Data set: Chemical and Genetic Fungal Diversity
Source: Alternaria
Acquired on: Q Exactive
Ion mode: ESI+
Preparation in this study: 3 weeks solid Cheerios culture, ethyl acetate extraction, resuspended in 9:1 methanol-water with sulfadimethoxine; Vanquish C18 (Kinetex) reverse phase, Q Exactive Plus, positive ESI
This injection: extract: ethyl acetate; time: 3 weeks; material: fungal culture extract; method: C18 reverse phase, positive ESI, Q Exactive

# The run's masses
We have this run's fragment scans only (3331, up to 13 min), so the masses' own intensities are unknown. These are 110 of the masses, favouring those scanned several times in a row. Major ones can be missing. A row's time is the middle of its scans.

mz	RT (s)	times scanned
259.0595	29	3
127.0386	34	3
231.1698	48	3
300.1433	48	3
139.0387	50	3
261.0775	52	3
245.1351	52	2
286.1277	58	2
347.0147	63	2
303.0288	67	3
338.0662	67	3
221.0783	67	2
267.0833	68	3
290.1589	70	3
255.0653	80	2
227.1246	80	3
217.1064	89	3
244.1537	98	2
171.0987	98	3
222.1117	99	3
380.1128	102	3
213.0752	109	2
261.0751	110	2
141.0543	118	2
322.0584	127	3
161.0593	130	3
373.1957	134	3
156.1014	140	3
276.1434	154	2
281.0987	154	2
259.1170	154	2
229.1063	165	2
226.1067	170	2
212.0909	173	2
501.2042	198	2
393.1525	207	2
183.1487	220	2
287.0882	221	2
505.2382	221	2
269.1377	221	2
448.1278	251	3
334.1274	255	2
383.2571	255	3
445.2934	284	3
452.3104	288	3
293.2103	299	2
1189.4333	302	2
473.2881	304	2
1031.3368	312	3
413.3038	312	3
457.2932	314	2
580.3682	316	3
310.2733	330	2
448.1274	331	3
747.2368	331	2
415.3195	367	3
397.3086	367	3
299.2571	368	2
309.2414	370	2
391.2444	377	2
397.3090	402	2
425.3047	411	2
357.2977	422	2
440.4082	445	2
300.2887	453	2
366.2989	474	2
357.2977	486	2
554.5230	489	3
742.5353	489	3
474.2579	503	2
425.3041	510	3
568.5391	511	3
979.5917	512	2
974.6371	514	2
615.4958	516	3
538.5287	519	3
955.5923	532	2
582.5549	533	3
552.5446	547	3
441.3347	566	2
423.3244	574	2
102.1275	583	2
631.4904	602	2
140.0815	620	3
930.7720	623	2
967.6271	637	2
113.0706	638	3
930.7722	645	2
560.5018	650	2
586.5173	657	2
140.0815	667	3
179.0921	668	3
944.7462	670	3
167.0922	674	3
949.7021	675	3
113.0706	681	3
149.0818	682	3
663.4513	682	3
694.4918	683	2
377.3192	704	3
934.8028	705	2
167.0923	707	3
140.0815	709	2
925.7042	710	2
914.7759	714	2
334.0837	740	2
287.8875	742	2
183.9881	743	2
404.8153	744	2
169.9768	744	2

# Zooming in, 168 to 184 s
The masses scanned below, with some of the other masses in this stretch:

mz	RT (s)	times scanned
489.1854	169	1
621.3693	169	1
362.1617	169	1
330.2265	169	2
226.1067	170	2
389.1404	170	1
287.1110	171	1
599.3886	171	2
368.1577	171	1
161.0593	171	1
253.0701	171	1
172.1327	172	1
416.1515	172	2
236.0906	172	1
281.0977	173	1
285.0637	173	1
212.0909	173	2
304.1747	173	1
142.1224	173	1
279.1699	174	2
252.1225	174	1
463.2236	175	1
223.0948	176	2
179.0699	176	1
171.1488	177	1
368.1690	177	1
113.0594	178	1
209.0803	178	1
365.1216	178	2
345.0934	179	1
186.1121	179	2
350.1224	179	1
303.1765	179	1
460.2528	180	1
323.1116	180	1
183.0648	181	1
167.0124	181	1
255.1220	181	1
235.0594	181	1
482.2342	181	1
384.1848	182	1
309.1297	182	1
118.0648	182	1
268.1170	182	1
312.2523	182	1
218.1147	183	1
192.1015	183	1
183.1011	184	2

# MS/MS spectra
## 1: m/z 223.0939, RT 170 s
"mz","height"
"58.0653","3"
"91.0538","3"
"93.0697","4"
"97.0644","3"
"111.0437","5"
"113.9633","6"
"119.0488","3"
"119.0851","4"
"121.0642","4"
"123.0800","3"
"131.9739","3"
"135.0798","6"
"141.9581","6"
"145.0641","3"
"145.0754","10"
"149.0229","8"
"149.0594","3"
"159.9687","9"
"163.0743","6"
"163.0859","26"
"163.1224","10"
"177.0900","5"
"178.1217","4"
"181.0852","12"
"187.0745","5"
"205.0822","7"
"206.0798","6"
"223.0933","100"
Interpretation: Tentative composition C10H16NaO4+. A better scan would help confirm this.

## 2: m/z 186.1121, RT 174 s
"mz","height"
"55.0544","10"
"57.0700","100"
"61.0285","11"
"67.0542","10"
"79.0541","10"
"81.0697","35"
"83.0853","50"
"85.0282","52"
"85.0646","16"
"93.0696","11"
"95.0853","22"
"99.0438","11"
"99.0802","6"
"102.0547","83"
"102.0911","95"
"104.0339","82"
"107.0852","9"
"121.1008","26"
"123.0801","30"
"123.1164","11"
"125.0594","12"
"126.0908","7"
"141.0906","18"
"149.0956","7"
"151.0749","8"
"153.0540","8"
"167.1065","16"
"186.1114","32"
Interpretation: Composition C9H16NO3+; not identified further. Confidence 0.93.

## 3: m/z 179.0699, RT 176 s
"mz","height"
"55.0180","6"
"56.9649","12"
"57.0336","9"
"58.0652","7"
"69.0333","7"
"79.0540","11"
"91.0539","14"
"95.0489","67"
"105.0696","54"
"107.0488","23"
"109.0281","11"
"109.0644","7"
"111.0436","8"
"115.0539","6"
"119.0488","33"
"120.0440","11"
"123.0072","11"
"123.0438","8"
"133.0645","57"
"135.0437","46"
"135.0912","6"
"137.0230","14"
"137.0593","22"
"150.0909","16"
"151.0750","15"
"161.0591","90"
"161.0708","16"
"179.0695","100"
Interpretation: C10H11O3+; most likely C10H10O3 as [M+H]+. No structure assigned. Confidence 0.85.

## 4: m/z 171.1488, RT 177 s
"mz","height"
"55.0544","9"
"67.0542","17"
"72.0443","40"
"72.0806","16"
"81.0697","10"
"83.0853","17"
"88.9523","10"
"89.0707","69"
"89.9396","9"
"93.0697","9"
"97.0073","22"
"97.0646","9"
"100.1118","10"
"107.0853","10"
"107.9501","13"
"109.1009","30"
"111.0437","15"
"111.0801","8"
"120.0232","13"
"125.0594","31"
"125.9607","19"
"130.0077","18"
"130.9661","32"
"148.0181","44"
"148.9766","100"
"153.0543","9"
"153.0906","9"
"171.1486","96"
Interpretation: C9H19N2O+; most likely C9H18N2O as [M+H]+. No structure assigned.

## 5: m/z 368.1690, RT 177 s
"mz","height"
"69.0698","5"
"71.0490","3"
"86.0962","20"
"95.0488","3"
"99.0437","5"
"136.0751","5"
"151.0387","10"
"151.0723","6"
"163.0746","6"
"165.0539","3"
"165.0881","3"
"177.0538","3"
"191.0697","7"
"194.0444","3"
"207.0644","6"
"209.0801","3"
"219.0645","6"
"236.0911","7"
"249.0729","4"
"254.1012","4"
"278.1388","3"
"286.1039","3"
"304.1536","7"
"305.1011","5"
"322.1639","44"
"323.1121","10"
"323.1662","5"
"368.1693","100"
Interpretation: C18H26NO7+; most likely C18H25NO7 as [M+H]+. No structure assigned. Confidence 0.84. Class: Carboxylic acids and derivatives.

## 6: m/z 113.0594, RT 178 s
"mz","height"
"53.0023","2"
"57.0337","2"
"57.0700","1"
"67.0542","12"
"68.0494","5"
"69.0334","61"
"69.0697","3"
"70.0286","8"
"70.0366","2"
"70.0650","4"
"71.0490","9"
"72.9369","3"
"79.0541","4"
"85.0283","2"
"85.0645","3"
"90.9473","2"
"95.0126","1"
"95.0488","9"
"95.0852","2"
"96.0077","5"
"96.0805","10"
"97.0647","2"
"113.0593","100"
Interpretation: Composition C6H9O2+; not identified further. Confidence 1.00.
Chance of each structure for C6H10O3 [M+H-H2O]+:
- (Hydroxyethyl)methacrylate, C=C(C)C(=O)OCCO, p=0.14
- not listed, p=0.86

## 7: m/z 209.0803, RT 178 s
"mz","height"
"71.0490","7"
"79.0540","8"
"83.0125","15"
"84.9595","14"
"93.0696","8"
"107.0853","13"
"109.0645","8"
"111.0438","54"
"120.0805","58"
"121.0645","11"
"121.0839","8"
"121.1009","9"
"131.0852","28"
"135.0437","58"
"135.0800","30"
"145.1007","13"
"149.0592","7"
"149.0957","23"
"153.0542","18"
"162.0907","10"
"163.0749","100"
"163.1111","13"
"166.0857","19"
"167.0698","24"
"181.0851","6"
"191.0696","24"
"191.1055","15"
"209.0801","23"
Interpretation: Neutral losses: H2O to 191.0696, C2H2O to 167.0698, CH2O2 to 163.0749, C2H2O3 to 135.0800. Low-mass fragments fit 153.0542 C8H9O3+, 149.0957 C10H13O+, 135.0800 C9H11O+, 131.0852 C10H11+, 111.0438 C6H7O2+.

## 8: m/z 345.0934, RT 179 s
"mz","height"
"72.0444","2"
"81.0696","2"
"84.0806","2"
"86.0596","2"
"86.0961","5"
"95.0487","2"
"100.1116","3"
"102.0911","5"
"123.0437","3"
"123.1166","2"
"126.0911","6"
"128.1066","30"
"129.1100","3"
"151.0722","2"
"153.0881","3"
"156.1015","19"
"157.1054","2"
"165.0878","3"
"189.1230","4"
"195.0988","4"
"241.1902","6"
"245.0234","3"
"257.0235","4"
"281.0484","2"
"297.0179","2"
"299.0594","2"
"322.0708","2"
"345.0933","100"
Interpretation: Low-mass fragments fit 156.1015 C8H14NO2+, 128.1066 C7H14NO+, 126.0911 C7H12NO+, 102.0911 C5H12NO+, 86.0961 C5H12N+. Often a marker: 86.0961 (leucine or isoleucine immonium); isomers are possible.

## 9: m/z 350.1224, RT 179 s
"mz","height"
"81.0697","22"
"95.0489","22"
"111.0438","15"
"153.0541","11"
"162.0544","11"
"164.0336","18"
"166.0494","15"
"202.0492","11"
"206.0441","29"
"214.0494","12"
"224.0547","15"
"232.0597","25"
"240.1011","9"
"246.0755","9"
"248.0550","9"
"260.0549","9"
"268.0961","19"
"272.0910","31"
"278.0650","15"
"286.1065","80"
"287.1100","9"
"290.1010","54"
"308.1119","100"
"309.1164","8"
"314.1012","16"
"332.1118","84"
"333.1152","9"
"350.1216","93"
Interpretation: C17H20NO7+; most likely C17H19NO7 as [M+H]+. No structure assigned. Confidence 0.95.

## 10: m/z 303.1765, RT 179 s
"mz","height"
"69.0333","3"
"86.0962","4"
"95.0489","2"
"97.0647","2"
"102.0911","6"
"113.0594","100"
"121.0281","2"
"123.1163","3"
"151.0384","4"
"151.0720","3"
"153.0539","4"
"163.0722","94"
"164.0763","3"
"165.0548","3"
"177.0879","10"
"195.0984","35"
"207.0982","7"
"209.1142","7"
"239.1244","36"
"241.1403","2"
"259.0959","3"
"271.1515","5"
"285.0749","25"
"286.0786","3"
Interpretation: Tentative composition C11H23N6O4+. Confidence 0.69.

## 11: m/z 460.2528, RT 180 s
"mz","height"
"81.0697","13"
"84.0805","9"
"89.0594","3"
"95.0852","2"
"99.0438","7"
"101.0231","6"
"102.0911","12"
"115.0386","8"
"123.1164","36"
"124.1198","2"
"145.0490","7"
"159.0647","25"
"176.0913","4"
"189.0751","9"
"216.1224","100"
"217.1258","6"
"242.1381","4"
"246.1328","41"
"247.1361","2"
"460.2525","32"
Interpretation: Tentative composition C22H38NO9+. Confidence 0.87.

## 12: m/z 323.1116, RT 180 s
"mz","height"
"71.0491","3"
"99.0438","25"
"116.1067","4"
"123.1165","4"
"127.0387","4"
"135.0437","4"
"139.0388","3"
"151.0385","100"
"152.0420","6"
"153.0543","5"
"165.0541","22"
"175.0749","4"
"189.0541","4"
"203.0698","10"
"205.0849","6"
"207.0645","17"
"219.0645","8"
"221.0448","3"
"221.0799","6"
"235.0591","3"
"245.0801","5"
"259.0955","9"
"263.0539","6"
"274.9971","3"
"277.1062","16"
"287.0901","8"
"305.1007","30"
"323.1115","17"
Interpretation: Composition C16H19O7+; not identified further. Confidence 1.00.

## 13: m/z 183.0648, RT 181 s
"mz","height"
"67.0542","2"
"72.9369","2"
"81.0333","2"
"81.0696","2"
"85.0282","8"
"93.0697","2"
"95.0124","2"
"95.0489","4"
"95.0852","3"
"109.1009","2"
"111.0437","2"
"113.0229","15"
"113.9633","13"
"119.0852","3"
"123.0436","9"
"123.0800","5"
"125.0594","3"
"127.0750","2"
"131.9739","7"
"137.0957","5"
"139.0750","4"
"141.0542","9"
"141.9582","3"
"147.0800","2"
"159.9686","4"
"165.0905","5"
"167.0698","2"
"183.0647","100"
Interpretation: C9H11O4+; most likely C9H10O4 as [M+H]+. No structure assigned. Confidence 0.78.

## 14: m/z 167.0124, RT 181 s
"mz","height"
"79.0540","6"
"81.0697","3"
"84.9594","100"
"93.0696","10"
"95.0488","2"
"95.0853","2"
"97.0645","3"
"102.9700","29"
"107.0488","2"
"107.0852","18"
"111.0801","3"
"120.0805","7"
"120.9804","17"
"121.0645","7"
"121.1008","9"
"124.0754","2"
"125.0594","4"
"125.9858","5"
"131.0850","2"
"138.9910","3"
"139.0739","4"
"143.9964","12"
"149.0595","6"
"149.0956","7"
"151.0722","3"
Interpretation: Likely inorganic or metal-containing ion. Confidence 0.80.

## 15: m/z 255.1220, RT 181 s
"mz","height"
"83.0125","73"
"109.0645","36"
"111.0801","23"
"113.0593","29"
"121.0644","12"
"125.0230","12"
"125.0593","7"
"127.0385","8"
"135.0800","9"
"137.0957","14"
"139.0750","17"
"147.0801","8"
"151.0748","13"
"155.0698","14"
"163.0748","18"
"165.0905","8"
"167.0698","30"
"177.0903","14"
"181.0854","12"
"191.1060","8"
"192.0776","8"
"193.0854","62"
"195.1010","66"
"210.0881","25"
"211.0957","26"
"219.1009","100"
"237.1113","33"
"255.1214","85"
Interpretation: C13H19O5+; most likely C13H18O5 as [M+H]+. No structure assigned. Confidence 0.99.
Chance of each structure for C13H18O5 [M+H]+:
- CC(=CC(C)(O)C(C)O)c1cc(O)c(C)c(=O)o1 (in silico), p=0.11
- not listed, p=0.89

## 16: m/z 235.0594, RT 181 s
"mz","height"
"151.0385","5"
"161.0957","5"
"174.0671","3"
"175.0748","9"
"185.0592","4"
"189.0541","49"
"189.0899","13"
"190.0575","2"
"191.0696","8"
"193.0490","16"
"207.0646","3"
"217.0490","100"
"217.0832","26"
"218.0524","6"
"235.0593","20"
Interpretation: C12H11O5+; most likely C12H10O5 as [M+H]+. No structure assigned. Confidence 0.93.
Chance of each structure for C12H10O5 [M+H]+:
- Cc1cc(=O)c2c(CC(=O)O)cc(O)cc2o1, p=0.12
- Anhydrobrazilic Acid, COc1ccc2c(=O)c(CC(=O)O)coc2c1, p=0.08
- 6-acetyl-5,7-dihydroxy-2-methylchromen-4-one, CC(=O)c1c(O)cc2oc(C)cc(=O)c2c1O, p=0.04
- not listed, p=0.76

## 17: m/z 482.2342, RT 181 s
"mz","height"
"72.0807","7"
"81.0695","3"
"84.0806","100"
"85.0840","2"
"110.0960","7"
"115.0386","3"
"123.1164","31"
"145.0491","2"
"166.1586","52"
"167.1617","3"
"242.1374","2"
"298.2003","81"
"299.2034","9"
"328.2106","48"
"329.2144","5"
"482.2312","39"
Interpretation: C22H37NNaO9+; most likely C22H37NO9 as [M+Na]+. No structure assigned. Another ion of the same compound would help confirm this. Confidence 0.80.

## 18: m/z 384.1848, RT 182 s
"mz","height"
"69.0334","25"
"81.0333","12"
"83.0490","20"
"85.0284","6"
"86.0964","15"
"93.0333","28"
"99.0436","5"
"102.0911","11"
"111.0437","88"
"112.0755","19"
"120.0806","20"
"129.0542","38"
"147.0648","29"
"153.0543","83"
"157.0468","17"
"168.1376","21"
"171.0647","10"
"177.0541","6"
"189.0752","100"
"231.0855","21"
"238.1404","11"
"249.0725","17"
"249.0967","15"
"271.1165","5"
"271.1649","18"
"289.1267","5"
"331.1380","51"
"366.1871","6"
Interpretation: Composition C15H30NO10+; not identified further. Confidence 1.00.

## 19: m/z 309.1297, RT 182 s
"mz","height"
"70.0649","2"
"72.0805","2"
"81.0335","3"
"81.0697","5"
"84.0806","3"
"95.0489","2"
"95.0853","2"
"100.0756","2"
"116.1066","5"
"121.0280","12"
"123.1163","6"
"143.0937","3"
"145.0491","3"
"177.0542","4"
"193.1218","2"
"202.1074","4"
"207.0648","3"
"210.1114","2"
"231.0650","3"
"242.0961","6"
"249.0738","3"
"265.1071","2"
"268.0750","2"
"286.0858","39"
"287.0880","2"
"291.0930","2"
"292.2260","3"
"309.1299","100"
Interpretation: Tentative composition C14H22NaO6+. A better scan would help confirm this.

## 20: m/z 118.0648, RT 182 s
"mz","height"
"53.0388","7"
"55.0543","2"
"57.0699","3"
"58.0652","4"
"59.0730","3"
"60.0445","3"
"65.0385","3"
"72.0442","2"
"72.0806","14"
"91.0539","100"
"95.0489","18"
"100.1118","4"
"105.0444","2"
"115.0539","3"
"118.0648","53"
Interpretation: Composition C8H8N+; not identified further. Confidence 1.00.

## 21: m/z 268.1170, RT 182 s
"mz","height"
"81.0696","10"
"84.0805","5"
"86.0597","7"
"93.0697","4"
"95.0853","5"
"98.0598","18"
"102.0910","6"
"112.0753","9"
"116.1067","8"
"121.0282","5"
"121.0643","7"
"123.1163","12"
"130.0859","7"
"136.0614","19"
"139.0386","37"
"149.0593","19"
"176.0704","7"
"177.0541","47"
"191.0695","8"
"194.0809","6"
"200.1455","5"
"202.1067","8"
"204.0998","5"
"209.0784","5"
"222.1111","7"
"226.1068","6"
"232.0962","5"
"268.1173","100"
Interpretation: Composition C13H18NO5+; not identified further. Confidence 0.96.

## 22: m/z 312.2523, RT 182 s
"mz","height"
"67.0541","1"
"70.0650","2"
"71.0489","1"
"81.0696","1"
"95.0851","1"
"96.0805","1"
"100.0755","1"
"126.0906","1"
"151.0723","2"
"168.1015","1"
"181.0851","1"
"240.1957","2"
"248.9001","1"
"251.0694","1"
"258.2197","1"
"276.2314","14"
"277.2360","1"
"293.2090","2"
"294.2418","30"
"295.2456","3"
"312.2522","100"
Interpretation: C18H34NO3+; most likely C18H33NO3 as [M+H]+. No structure assigned. Confidence 0.72.

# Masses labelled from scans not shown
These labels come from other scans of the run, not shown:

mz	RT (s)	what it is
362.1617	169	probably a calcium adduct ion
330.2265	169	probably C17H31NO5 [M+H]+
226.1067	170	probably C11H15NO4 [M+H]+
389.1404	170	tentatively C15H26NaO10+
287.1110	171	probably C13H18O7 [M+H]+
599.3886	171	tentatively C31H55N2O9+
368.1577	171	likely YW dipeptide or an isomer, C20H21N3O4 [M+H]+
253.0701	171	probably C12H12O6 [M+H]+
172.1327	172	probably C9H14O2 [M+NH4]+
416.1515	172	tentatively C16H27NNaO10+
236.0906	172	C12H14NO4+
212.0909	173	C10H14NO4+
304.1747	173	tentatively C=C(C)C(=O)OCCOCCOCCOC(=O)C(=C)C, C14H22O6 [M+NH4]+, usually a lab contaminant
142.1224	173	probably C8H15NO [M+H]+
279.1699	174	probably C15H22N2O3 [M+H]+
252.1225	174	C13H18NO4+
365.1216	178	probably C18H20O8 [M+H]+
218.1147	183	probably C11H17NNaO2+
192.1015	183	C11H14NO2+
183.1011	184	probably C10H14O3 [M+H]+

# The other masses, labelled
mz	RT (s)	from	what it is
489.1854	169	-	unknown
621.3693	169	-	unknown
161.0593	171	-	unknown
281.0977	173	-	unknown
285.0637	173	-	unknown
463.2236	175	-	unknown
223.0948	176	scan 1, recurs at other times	tentatively C10H16NaO4+ (perhaps background, or a peak's tail)
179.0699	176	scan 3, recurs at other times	probably C10H10O3 [M+H]+ (perhaps background, or a peak's tail)
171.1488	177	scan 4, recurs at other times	probably C9H18N2O [M+H]+ (perhaps background, or a peak's tail)
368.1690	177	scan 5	probably C18H25NO7 [M+H]+
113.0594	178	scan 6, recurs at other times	C6H9O2+ (perhaps background, or a peak's tail)
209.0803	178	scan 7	unknown
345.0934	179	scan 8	unknown
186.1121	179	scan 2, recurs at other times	C9H16NO3+ (perhaps background, or a peak's tail)
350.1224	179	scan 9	probably C17H19NO7 [M+H]+
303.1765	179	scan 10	tentatively C11H23N6O4+
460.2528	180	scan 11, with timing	probably [M+H]+ of the molecule that gives 482.2342 (C22H37NO9)
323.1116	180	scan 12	C16H19O7+
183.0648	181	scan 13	probably C9H10O4 [M+H]+
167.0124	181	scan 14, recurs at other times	probably an inorganic or metal-containing ion (perhaps background, or a peak's tail)
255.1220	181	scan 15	probably C13H18O5 [M+H]+
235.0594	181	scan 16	probably C12H10O5 [M+H]+
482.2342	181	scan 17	probably C22H37NO9 [M+Na]+
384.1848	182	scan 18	C15H30NO10+
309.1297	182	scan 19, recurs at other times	tentatively C14H22NaO6+ (perhaps background, or a peak's tail)
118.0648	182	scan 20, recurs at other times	C8H8N+ (perhaps background, or a peak's tail)
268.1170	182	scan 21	C13H18NO5+
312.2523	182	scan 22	probably C18H33NO3 [M+H]+

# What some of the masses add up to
- At 181 s, 2 masses probably come from one molecule, C22H37NO9: 482.2342 [M+Na]+ and 460.2528 [M+H]+.